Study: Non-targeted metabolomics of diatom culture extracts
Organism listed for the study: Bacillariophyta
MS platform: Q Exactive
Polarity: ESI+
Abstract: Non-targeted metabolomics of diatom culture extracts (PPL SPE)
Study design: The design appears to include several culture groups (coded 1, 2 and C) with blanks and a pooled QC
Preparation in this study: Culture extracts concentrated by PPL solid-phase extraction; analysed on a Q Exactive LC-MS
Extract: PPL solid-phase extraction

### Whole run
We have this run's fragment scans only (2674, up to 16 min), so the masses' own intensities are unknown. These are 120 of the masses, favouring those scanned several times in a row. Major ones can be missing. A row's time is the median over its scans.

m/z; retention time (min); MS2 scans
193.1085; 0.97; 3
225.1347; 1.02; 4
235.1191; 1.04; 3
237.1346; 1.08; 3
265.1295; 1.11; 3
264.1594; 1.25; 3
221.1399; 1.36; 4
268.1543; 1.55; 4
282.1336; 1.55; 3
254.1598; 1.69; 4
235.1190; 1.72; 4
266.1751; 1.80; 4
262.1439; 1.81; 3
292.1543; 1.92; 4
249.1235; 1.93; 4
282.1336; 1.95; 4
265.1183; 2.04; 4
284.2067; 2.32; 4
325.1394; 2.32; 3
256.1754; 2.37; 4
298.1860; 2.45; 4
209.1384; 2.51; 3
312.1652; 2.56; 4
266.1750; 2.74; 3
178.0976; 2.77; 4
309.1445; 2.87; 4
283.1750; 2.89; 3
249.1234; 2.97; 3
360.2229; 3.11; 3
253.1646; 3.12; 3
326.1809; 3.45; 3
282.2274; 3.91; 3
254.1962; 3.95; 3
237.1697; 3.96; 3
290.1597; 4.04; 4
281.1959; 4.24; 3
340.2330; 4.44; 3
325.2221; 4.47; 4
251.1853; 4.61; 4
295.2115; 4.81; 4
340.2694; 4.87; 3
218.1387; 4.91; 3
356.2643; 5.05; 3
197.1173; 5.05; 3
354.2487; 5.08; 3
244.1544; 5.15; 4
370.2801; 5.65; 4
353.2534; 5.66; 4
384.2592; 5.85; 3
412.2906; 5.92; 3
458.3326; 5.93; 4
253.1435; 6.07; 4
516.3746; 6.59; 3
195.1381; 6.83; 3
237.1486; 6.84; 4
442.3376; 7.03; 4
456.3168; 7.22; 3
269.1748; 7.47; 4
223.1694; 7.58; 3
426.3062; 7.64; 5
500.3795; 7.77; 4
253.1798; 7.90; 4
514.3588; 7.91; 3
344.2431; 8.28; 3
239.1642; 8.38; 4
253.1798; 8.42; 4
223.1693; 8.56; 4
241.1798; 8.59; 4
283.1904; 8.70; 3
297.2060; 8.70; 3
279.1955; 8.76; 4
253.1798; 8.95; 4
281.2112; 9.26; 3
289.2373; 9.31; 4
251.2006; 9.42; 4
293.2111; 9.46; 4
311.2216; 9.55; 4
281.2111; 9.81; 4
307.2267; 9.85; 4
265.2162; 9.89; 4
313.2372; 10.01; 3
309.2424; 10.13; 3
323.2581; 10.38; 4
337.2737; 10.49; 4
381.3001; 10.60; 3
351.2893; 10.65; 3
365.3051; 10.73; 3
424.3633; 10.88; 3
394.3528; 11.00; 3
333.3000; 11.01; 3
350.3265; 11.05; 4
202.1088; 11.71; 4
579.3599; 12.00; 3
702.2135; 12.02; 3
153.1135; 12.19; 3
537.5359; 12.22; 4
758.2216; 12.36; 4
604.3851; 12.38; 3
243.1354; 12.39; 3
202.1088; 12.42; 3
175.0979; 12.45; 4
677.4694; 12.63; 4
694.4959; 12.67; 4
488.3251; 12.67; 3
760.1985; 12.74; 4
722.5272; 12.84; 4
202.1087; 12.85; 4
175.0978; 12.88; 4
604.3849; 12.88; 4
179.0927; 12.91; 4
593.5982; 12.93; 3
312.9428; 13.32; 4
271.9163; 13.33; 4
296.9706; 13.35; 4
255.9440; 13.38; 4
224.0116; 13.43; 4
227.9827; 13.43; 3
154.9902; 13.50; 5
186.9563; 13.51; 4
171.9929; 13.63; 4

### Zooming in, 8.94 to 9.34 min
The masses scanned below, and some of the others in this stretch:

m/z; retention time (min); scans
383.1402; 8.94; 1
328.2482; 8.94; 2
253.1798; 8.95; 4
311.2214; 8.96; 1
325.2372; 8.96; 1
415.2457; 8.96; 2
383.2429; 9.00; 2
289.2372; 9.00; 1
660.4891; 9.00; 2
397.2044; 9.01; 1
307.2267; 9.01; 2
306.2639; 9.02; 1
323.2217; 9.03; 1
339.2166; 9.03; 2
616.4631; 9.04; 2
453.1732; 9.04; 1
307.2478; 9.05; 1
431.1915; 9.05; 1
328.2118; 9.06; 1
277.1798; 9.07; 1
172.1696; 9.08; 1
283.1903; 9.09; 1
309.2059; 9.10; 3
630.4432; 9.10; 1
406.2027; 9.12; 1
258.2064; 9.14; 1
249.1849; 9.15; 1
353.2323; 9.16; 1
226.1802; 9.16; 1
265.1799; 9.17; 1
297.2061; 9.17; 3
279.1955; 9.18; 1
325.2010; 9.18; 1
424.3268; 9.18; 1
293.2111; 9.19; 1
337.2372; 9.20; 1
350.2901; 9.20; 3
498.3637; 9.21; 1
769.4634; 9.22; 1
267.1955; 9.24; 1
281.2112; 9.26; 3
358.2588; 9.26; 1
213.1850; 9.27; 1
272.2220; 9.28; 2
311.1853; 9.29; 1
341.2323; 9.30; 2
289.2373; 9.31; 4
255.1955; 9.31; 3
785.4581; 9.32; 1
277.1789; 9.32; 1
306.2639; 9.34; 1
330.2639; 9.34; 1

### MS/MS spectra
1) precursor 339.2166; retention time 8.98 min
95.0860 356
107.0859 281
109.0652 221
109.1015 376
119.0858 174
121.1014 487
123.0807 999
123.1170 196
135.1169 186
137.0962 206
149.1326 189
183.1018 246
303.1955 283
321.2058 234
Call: Ion formula C19H31O5+; adduct and structure open.
Peaks: 95.0860 C7H11+; 107.0859 C8H11+; 109.0652 C7H9O+; 109.1015 C8H13+; 119.0858 C9H11+; 123.1170 C9H15+; 135.1169 C10H15+; 137.0962 C9H13O+; 149.1326 C11H17+ (C8H14O5 lost); 183.1018 C10H15O3+ (C9H16O2 lost); 303.1955 C19H27O3+ (2 H2O lost)

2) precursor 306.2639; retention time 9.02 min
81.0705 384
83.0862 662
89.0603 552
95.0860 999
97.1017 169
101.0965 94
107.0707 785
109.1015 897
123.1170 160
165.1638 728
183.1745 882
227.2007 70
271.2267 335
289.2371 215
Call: Ion C16H36NO4+, likely [M+NH4]+ of C16H32O4; structure open.
Peaks: 81.0705 C6H9+; 83.0862 C6H11+; 95.0860 C7H11+; 97.1017 C7H13+; 101.0965 C6H13O+; 107.0707 C4H11O3+ (C12H25NO lost); 109.1015 C8H13+; 123.1170 C9H15+; 165.1638 C12H21+; 227.2007 C14H27O2+; 271.2267 C16H31O3+ (H2O + NH3 lost)

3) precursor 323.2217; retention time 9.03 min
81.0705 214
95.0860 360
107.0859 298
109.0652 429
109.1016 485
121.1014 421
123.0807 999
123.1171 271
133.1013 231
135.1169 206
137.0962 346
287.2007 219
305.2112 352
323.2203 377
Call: Ion formula C19H31O4+; adduct and structure open.
Peaks: 81.0705 C6H9+; 95.0860 C7H11+; 107.0859 C8H11+; 109.0652 C7H9O+; 109.1016 C8H13+; 123.1171 C9H15+; 133.1013 C10H13+ (C9H18O4 lost); 135.1169 C10H15+ (C9H16O4 lost); 137.0962 C9H13O+ (C10H18O3 lost); 287.2007 C19H27O2+ (2 H2O lost); 305.2112 C19H29O3+ (H2O lost); 323.2203 precursor

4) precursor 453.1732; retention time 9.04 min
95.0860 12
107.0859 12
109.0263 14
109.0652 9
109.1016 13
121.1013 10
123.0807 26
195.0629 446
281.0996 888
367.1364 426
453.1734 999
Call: [M+Na]+ of C20H30O10; best candidate, uncertain: CC1CC(=O)OC(C)CC(=O)OC(C)CC(=O)OC(C)CC(=O)OC(C)CC(=O)O1. Class: Carboxylic acids and derivatives.
Candidates for C20H30O10 [M+Na]+, with the chance of each: 51% CC1CC(=O)OC(C)CC(=O)OC(C)CC(=O)OC(C)CC(=O)OC(C)CC(=O)O1; 4% CCC1OC(=O)C(CC)OC(=O)C(CC)OC(=O)C(CC)OC(=O)C(CC)OC1=O; 45% none of these
Peaks: 195.0629 C8H12NaO4+; 281.0996 C12H18NaO6+ (C8H12O4 lost); 367.1364 C16H24NaO8+ (C4H6O2 lost); 453.1734 precursor

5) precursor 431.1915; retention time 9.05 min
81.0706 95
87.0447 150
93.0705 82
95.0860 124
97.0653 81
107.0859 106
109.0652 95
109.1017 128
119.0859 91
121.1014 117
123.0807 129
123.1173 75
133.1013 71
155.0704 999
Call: Comes out with scan 4, and together they fit one molecule, C20H30O10, as [M+Na]+ there and [M+H]+ here. That would make the ion C20H31O10+.
Peaks: 81.0706 C6H9+; 87.0447 C4H7O2+; 93.0705 C7H9+; 95.0860 C7H11+; 97.0653 C6H9O+; 107.0859 C8H11+; 109.0652 C7H9O+; 109.1017 C8H13+; 119.0859 C9H11+; 123.1173 C9H15+; 133.1013 C10H13+; 155.0704 C8H11O3+

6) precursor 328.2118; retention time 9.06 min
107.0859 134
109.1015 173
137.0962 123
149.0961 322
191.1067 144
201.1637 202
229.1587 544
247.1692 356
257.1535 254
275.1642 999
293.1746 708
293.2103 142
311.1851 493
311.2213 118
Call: Ion C17H30NO5+, likely [M+NH4]+ of C17H26O5; structure open.
Peaks: 107.0859 C8H11+; 109.1015 C8H13+; 137.0962 C9H13O+ (C8H17NO4 lost); 149.0961 C10H13O+ (C7H17NO4 lost); 201.1637 C15H21+; 229.1587 C16H21O+; 247.1692 C16H23O2+; 257.1535 C17H21O2+; 275.1642 C17H23O3+ (2 H2O + NH3 lost)

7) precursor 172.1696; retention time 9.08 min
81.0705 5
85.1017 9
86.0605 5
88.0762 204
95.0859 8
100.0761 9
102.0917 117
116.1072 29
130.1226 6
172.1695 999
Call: Ion C10H22NO+, likely [M+H]+ of C10H21NO; structure open.
Candidates for C10H21NO [M+H]+, with the chance of each: 20% Decanamide, CCCCCCCCCC(N)=O; 80% none of these
Peaks: 85.1017 C6H13+ (C4H9NO lost); 88.0762 C4H10NO+ (C6H12 lost); 100.0761 C5H10NO+ (C5H12 lost); 102.0917 C5H12NO+ (C5H10 lost); 116.1072 C6H14NO+ (C4H8 lost); 172.1695 precursor

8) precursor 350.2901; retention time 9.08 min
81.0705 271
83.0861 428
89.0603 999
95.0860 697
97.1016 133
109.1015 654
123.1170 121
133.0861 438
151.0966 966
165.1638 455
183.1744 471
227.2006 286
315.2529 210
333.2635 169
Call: Ion C18H40NO5+, likely [M+NH4]+ of C18H36O5; structure open.
Peaks: 81.0705 C6H9+; 83.0861 C6H11+; 95.0860 C7H11+; 97.1016 C7H13+; 109.1015 C8H13+; 123.1170 C9H15+; 151.0966 C6H15O4+ (C12H25NO lost); 165.1638 C12H21+; 183.1744 C12H23O+; 333.2635 C18H37O5+ (NH3 lost)

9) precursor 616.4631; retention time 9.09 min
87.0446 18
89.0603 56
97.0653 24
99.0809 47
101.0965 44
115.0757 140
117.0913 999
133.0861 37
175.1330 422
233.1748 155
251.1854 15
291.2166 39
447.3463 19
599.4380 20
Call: [M+NH4]+ of C30H62O11: PPG (10), CC(O)COC(C)COC(C)COC(C)COC(C)COC(C)COC(C)COC(C)COC(C)COC(C)CO, or an isomer much like it. Class: Organooxygen compounds.
Candidates for C30H62O11 [M+NH4]+, with the chance of each: 48% PPG (10), CC(O)COC(C)COC(C)COC(C)COC(C)COC(C)COC(C)COC(C)COC(C)COC(C)CO; 10% CC(O)COC(C)COC(C)COC(C)COC(C)COCC(C)OCC(C)OCC(C)OCC(C)OCC(C)O; 42% none of these
Peaks: 89.0603 C4H9O2+; 99.0809 C6H11O+; 101.0965 C6H13O+; 115.0757 C6H11O2+; 117.0913 C6H13O2+; 175.1330 C9H19O3+; 233.1748 C12H25O4+

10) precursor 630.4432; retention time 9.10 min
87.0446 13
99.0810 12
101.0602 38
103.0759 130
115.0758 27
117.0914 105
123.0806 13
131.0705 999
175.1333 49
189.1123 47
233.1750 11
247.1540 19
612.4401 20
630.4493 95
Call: Ion C30H64NO12+, likely [M+NH4]+ of C30H60O12; structure open.
Candidates for C30H60O12 [M+NH4]+, with the chance of each: 9% CC(O)COC(C)COC(C)COC(C)COC(C)COC(C)COC(C)COC(C)COC(C)COC(C)C(=O)O (in silico); 6% CC(O)COC(C)COC(C)COC(C)COC(C)COC(C)COC(C)COC(C)COC(C)COCCC(=O)O; 85% none of these
Peaks: 103.0759 C5H11O2+; 117.0914 C6H13O2+; 131.0705 C6H11O3+; 175.1333 C9H19O3+; 189.1123 C9H17O4+; 630.4493 precursor

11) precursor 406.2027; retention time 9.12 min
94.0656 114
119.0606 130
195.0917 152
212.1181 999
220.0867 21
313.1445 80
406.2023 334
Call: Ion formula C26H24N5+; adduct and structure open. Class: Benzene and substituted derivatives.
Peaks: 94.0656 C6H8N+; 119.0606 C7H7N2+; 195.0917 C13H11N2+; 212.1181 C13H14N3+ (C13H10N2 lost); 406.2023 precursor

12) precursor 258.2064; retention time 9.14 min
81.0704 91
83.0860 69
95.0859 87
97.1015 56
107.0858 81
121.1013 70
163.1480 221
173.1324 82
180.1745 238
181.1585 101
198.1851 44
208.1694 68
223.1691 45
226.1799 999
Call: Ion C14H28NO3+, likely [M+H]+ of C14H27NO3; structure open. Class: Fatty Acyls.
Candidates for C14H27NO3 [M+H]+, with the chance of each: 9% COC(=O)CCCCCCCCCCCC(N)=O (in silico); 3% 14-amino-14-oxotetradecanoic acid, NC(=O)CCCCCCCCCCCCC(=O)O (in silico); 88% none of these
Peaks: 81.0704 C6H9+ (C8H19NO3 lost); 83.0860 C6H11+ (C8H17NO3 lost); 95.0859 C7H11+ (C7H17NO3 lost); 97.1015 C7H13+ (C7H15NO3 lost); 107.0858 C8H11+; 163.1480 C12H19+; 173.1324 C13H17+; 180.1745 C12H22N+ (C2H6O3 lost); 181.1585 C12H21O+ (C2H7NO2 lost); 198.1851 C12H24NO+ (C2H4O2 lost); 208.1694 C13H22NO+; 223.1691 C14H23O2+ (H2O + NH3 lost); 226.1799 C13H24NO2+ (CH4O lost)

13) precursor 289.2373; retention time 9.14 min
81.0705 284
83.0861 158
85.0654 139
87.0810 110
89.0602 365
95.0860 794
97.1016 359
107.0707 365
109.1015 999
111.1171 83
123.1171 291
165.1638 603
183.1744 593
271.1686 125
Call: Ion formula C16H33O4+; adduct and structure open.
Peaks: 81.0705 C6H9+; 83.0861 C6H11+; 85.0654 C5H9O+; 87.0810 C5H11O+; 95.0860 C7H11+; 97.1016 C7H13+ (C9H20O4 lost); 107.0707 C4H11O3+ (C12H22O lost); 109.1015 C8H13+; 111.1171 C8H15+ (C8H18O4 lost); 123.1171 C9H15+; 183.1744 C12H23O+ (C4H10O3 lost)

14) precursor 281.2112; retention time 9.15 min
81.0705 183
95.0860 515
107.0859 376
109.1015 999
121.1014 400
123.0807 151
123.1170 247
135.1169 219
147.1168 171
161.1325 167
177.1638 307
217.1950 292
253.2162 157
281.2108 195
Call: Ion formula C17H29O3+; adduct and structure open.
Peaks: 81.0705 C6H9+; 95.0860 C7H11+ (C10H18O3 lost); 107.0859 C8H11+ (C9H18O3 lost); 109.1015 C8H13+ (C9H16O3 lost); 123.1170 C9H15+ (C8H14O3 lost); 135.1169 C10H15+ (C7H14O3 lost); 147.1168 C11H15+ (C6H14O3 lost); 161.1325 C12H17+ (C5H12O3 lost); 177.1638 C13H21+ (C4H8O3 lost); 217.1950 C16H25+ (CH2O2 + H2O lost); 253.2162 C16H29O2+ (CO lost); 281.2108 precursor

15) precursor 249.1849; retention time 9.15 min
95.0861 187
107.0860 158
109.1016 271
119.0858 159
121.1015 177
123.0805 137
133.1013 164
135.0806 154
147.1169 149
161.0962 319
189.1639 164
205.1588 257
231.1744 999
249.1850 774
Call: Ion formula C16H25O2+; adduct and structure open.
Peaks: 95.0861 C7H11+ (C9H14O2 lost); 107.0860 C8H11+ (C8H14O2 lost); 109.1016 C8H13+ (C8H12O2 lost); 119.0858 C9H11+ (C7H14O2 lost); 133.1013 C10H13+ (C6H12O2 lost); 135.0806 C9H11O+ (C7H14O lost); 147.1169 C11H15+ (C5H10O2 lost); 161.0962 C11H13O+ (C5H12O lost); 189.1639 C14H21+ (C2H4O2 lost); 205.1588 C14H21O+ (C2H4O lost); 231.1744 C16H23O+ (H2O lost); 249.1850 precursor

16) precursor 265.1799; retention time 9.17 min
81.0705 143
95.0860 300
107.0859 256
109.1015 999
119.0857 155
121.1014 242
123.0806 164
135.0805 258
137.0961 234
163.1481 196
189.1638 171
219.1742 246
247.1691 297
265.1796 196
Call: Ion formula C16H25O3+; adduct and structure open.
Peaks: 81.0705 C6H9+ (C10H16O3 lost); 95.0860 C7H11+ (C9H14O3 lost); 107.0859 C8H11+ (C8H14O3 lost); 109.1015 C8H13+ (C8H12O3 lost); 119.0857 C9H11+ (C7H14O3 lost); 135.0805 C9H11O+ (C7H14O2 lost); 137.0961 C9H13O+ (C7H12O2 lost); 163.1481 C12H19+ (C4H6O3 lost); 189.1638 C14H21+ (C2H4O3 lost); 219.1742 C15H23O+ (CH2O2 lost); 247.1691 C16H23O2+ (H2O lost); 265.1796 precursor

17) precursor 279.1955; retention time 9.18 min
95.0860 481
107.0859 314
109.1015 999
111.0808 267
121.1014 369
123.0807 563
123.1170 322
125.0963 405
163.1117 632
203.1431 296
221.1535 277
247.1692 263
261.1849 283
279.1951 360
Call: Ion formula C17H27O3+; adduct and structure open.
Peaks: 95.0860 C7H11+ (C10H16O3 lost); 107.0859 C8H11+ (C9H16O3 lost); 109.1015 C8H13+ (C9H14O3 lost); 111.0808 C7H11O+ (C10H16O2 lost); 123.1170 C9H15+ (C8H12O3 lost); 125.0963 C8H13O+ (C9H14O2 lost); 163.1117 C11H15O+ (C6H12O2 lost); 203.1431 C14H19O+ (C3H8O2 lost); 221.1535 C14H21O2+ (C3H6O lost); 247.1692 C16H23O2+ (CH4O lost); 261.1849 C17H25O2+ (H2O lost); 279.1951 precursor

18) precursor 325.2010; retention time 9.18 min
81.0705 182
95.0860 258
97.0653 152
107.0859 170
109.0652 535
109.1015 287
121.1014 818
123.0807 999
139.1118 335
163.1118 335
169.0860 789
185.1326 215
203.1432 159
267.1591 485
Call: Ion formula C18H29O5+; adduct and structure open.
Peaks: 81.0705 C6H9+; 95.0860 C7H11+; 97.0653 C6H9O+; 107.0859 C8H11+; 109.0652 C7H9O+; 109.1015 C8H13+; 139.1118 C9H15O+ (C9H14O4 lost); 163.1118 C11H15O+ (C7H14O4 lost); 169.0860 C9H13O3+ (C9H16O2 lost); 203.1432 C14H19O+ (C4H10O4 lost); 267.1591 C15H23O4+ (C3H6O lost)

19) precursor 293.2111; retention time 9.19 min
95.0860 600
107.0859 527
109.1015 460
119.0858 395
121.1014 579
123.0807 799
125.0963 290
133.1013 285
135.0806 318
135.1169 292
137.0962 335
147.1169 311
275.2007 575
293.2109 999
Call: Ion formula C18H29O3+; adduct and structure open.
Peaks: 95.0860 C7H11+ (C11H18O3 lost); 107.0859 C8H11+ (C10H18O3 lost); 109.1015 C8H13+ (C10H16O3 lost); 119.0858 C9H11+ (C9H18O3 lost); 125.0963 C8H13O+ (C10H16O2 lost); 133.1013 C10H13+ (C8H16O3 lost); 135.0806 C9H11O+ (C9H18O2 lost); 135.1169 C10H15+ (C8H14O3 lost); 137.0962 C9H13O+ (C9H16O2 lost); 147.1169 C11H15+ (C7H14O3 lost); 275.2007 C18H27O2+ (H2O lost); 293.2109 precursor

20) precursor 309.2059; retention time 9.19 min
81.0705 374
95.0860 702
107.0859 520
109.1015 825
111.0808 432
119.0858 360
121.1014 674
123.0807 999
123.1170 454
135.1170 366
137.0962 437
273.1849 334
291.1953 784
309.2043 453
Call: Ion formula C18H29O4+; adduct and structure open.
Peaks: 81.0705 C6H9+; 95.0860 C7H11+; 107.0859 C8H11+; 109.1015 C8H13+; 111.0808 C7H11O+ (C11H18O3 lost); 119.0858 C9H11+ (C9H18O4 lost); 123.1170 C9H15+ (C9H14O4 lost); 135.1170 C10H15+ (C8H14O4 lost); 137.0962 C9H13O+ (C9H16O3 lost); 273.1849 C18H25O2+ (2 H2O lost); 309.2043 precursor

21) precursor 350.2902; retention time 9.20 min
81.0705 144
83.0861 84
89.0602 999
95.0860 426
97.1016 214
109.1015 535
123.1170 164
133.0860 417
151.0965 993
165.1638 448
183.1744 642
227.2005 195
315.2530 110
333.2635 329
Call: Ion C18H40NO5+, likely [M+NH4]+ of C18H36O5; structure open.
Peaks: 81.0705 C6H9+; 83.0861 C6H11+; 95.0860 C7H11+; 97.1016 C7H13+; 109.1015 C8H13+; 123.1170 C9H15+; 151.0965 C6H15O4+ (C12H25NO lost); 165.1638 C12H21+; 183.1744 C12H23O+; 315.2530 C18H35O4+ (H2O + NH3 lost)

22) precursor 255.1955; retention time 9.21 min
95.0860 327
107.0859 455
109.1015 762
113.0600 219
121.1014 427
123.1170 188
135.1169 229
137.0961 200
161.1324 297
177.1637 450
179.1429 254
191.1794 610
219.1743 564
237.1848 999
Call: Ion formula C15H27O3+; adduct and structure open.
Peaks: 95.0860 C7H11+ (C8H16O3 lost); 107.0859 C8H11+ (C7H16O3 lost); 109.1015 C8H13+ (C7H14O3 lost); 113.0600 C6H9O2+ (C9H18O lost); 123.1170 C9H15+ (C6H12O3 lost); 135.1169 C10H15+ (C5H12O3 lost); 137.0961 C9H13O+ (C6H14O2 lost); 161.1324 C12H17+; 177.1637 C13H21+ (C2H6O3 lost); 179.1429 C12H19O+ (C3H8O2 lost); 191.1794 C14H23+ (CH2O2 + H2O lost); 219.1743 C15H23O+ (2 H2O lost); 237.1848 C15H25O2+ (H2O lost)

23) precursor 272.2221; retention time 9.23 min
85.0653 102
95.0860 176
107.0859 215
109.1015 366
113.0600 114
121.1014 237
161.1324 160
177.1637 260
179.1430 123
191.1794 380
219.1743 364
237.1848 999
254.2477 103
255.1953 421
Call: Ion C15H30NO3+, likely [M+NH4]+ of C15H26O3; structure open.
Peaks: 85.0653 C5H9O+ (C10H21NO2 lost); 95.0860 C7H11+ (C8H19NO3 lost); 107.0859 C8H11+; 109.1015 C8H13+ (C7H17NO3 lost); 113.0600 C6H9O2+ (C9H21NO lost); 161.1324 C12H17+; 177.1637 C13H21+; 179.1430 C12H19O+; 191.1794 C14H23+; 219.1743 C15H23O+ (2 H2O + NH3 lost); 237.1848 C15H25O2+ (H2O + NH3 lost); 255.1953 C15H27O3+ (NH3 lost)

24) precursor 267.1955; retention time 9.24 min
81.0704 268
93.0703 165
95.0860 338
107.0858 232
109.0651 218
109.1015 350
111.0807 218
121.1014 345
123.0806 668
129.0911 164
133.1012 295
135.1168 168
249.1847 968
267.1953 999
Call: Ion formula C16H27O3+; adduct and structure open.
Peaks: 81.0704 C6H9+ (C10H18O3 lost); 93.0703 C7H9+ (C9H18O3 lost); 95.0860 C7H11+ (C9H16O3 lost); 107.0858 C8H11+ (C8H16O3 lost); 109.0651 C7H9O+ (C9H18O2 lost); 109.1015 C8H13+ (C8H14O3 lost); 111.0807 C7H11O+ (C9H16O2 lost); 129.0911 C7H13O2+ (C9H14O lost); 133.1012 C10H13+ (C6H14O3 lost); 135.1168 C10H15+ (C6H12O3 lost); 249.1847 C16H25O2+ (H2O lost); 267.1953 precursor

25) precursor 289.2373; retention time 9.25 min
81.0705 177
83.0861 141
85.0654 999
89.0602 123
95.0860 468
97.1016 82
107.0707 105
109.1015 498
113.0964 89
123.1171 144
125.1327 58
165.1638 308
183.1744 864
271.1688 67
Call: Ion formula C16H33O4+; adduct and structure open.
Peaks: 81.0705 C6H9+; 83.0861 C6H11+; 85.0654 C5H9O+; 95.0860 C7H11+; 97.1016 C7H13+ (C9H20O4 lost); 107.0707 C4H11O3+ (C12H22O lost); 109.1015 C8H13+; 113.0964 C7H13O+ (C9H20O3 lost); 123.1171 C9H15+; 125.1327 C9H17+ (C7H16O4 lost); 183.1744 C12H23O+ (C4H10O3 lost)

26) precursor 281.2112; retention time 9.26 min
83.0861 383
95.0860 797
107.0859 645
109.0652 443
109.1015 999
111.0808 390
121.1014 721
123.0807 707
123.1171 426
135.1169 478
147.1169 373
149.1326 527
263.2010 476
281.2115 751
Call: Ion formula C17H29O3+; adduct and structure open.
Peaks: 83.0861 C6H11+ (C11H18O3 lost); 95.0860 C7H11+ (C10H18O3 lost); 107.0859 C8H11+ (C9H18O3 lost); 109.0652 C7H9O+ (C10H20O2 lost); 109.1015 C8H13+ (C9H16O3 lost); 111.0808 C7H11O+ (C10H18O2 lost); 123.1171 C9H15+ (C8H14O3 lost); 135.1169 C10H15+ (C7H14O3 lost); 147.1169 C11H15+ (C6H14O3 lost); 149.1326 C11H17+ (C6H12O3 lost); 263.2010 C17H27O2+ (H2O lost); 281.2115 precursor

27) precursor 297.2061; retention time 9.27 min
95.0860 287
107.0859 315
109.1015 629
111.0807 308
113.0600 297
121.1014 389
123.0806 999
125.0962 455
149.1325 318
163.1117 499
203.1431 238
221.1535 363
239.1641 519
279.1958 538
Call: Best ion formula, uncertain: C17H29O4+.
Peaks: 95.0860 C7H11+; 107.0859 C8H11+ (C9H18O4 lost); 109.1015 C8H13+ (C9H16O4 lost); 111.0807 C7H11O+ (C10H18O3 lost); 113.0600 C6H9O2+ (C11H20O2 lost); 125.0962 C8H13O+ (C9H16O3 lost); 149.1325 C11H17+ (C6H12O4 lost); 163.1117 C11H15O+ (C6H14O3 lost); 203.1431 C14H19O+; 221.1535 C14H21O2+ (C3H8O2 lost); 239.1641 C14H23O3+ (C3H6O lost); 279.1958 C17H27O3+ (H2O lost)

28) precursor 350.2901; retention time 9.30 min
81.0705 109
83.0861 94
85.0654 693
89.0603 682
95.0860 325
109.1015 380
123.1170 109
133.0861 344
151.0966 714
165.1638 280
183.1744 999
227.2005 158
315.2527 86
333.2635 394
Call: Ion C18H40NO5+, likely [M+NH4]+ of C18H36O5; structure open.
Peaks: 81.0705 C6H9+; 83.0861 C6H11+; 85.0654 C5H9O+; 95.0860 C7H11+; 109.1015 C8H13+; 123.1170 C9H15+; 151.0966 C6H15O4+ (C12H25NO lost); 165.1638 C12H21+; 183.1744 C12H23O+

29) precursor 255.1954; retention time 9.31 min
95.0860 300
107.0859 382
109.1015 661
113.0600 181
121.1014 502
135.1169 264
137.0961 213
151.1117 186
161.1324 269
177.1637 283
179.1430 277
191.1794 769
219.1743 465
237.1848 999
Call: Appears at about the same time as scan 23, and the two masses fit one molecule, C15H26O3, as [M+NH4]+ there and [M+H]+ here. So this ion is probably C15H27O3+.
Peaks: 95.0860 C7H11+ (C8H16O3 lost); 107.0859 C8H11+ (C7H16O3 lost); 109.1015 C8H13+ (C7H14O3 lost); 113.0600 C6H9O2+ (C9H18O lost); 135.1169 C10H15+ (C5H12O3 lost); 137.0961 C9H13O+ (C6H14O2 lost); 151.1117 C10H15O+ (C5H12O2 lost); 161.1324 C12H17+; 177.1637 C13H21+ (C2H6O3 lost); 179.1430 C12H19O+ (C3H8O2 lost); 191.1794 C14H23+ (CH2O2 + H2O lost); 219.1743 C15H23O+ (2 H2O lost); 237.1848 C15H25O2+ (H2O lost)

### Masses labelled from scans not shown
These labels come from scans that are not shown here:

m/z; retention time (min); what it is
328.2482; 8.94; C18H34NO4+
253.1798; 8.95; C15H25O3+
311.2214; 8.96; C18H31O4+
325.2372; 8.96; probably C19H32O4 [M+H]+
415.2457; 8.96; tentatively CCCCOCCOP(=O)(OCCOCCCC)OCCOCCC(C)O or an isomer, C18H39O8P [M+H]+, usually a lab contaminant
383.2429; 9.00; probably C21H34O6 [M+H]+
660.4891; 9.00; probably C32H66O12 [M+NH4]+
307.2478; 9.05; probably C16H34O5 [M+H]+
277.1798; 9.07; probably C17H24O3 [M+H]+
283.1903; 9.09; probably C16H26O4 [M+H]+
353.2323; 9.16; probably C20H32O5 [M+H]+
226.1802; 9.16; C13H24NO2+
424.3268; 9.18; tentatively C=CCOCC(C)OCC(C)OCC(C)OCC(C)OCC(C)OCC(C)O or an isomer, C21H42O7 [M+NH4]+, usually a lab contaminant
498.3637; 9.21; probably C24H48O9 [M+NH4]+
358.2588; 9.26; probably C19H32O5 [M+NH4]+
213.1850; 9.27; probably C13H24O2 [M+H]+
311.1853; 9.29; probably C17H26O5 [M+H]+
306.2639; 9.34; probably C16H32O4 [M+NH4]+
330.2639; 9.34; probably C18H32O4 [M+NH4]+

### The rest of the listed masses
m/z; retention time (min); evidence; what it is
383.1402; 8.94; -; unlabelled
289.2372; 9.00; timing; probably [M+H]+ of the molecule that gives 306.2639 (C16H32O4)
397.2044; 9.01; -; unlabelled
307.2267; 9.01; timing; probably [M+H-H2O]+ of the molecule that gives 325.2372 (C19H32O4)
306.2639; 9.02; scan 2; probably C16H32O4 [M+NH4]+
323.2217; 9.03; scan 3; C19H31O4+
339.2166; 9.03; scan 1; C19H31O5+
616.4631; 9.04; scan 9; PPG (10) or an isomer, C30H62O11 [M+NH4]+, usually a lab contaminant
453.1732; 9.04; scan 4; tentatively CC1CC(=O)OC(C)CC(=O)OC(C)CC(=O)OC(C)CC(=O)OC(C)CC(=O)O1, C20H30O10 [M+Na]+, usually a lab contaminant
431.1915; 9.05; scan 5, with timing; probably [M+H]+ of the molecule that gives 453.1732 (C20H30O10), usually a lab contaminant
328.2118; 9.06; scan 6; probably C17H26O5 [M+NH4]+
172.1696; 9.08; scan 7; probably C10H21NO [M+H]+
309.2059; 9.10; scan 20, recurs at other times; C18H29O4+ (perhaps background, or a peak's tail)
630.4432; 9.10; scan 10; probably C30H60O12 [M+NH4]+
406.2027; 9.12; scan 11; C26H24N5+
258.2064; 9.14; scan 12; probably C14H27NO3 [M+H]+
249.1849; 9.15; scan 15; C16H25O2+, in a PEG-type series, so probably a contaminant
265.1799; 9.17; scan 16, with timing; probably [M+H-H2O]+ of the molecule that gives 283.1903 (C16H26O4)
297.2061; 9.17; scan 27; tentatively C17H29O4+
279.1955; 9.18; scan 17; C17H27O3+
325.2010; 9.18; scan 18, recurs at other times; C18H29O5+ (perhaps background, or a peak's tail)
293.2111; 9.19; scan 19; C18H29O3+, in a PEG-type series, so probably a contaminant
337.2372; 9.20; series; probably an ethoxylated polymer, one of a series 44.026 Da apart in neutral mass
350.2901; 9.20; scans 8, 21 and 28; probably C18H36O5 [M+NH4]+
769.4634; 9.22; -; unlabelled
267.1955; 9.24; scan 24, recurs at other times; C16H27O3+ (perhaps background, or a peak's tail)
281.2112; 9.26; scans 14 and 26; C17H29O3+
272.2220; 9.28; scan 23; probably C15H26O3 [M+NH4]+
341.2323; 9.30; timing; probably [M+H]+ of the molecule that gives 358.2588 (C19H32O5)
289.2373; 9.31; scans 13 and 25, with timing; probably [M+H]+ of the molecule that gives 306.2639 (C16H32O4)
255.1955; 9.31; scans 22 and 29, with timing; probably [M+H]+ of the molecule that gives 272.2220 (C15H26O3)
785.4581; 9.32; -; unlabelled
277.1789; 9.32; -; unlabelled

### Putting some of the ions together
- At 8.96 min, 2 masses probably come from one molecule, C19H32O4: 325.2372 [M+H]+ and 307.2267 [M+H-H2O]+.
- At 9.02 min, 2 masses probably come from one molecule, C16H32O4: 306.2639 [M+NH4]+ and 289.2372 [M+H]+.
- At 9.04 min, 2 masses probably come from one molecule, tentatively CC1CC(=O)OC(C)CC(=O)OC(C)CC(=O)OC(C)CC(=O)OC(C)CC(=O)O1 (C20H30O10), usually a lab contaminant: 453.1732 [M+Na]+ and 431.1915 [M+H]+.
- At 9.09 min, 2 masses probably come from one molecule, C16H26O4: 283.1903 [M+H]+ and 265.1799 [M+H-H2O]+.
- At 9.26 min, 2 masses probably come from one molecule, C19H32O5: 358.2588 [M+NH4]+ and 341.2323 [M+H]+.
- At 9.28 min, 2 masses probably come from one molecule, C15H26O3: 272.2220 [M+NH4]+ and 255.1955 [M+H]+.
- At 9.34 min, 2 masses probably come from one molecule, C16H32O4: 306.2639 [M+NH4]+ and 289.2373 [M+H]+.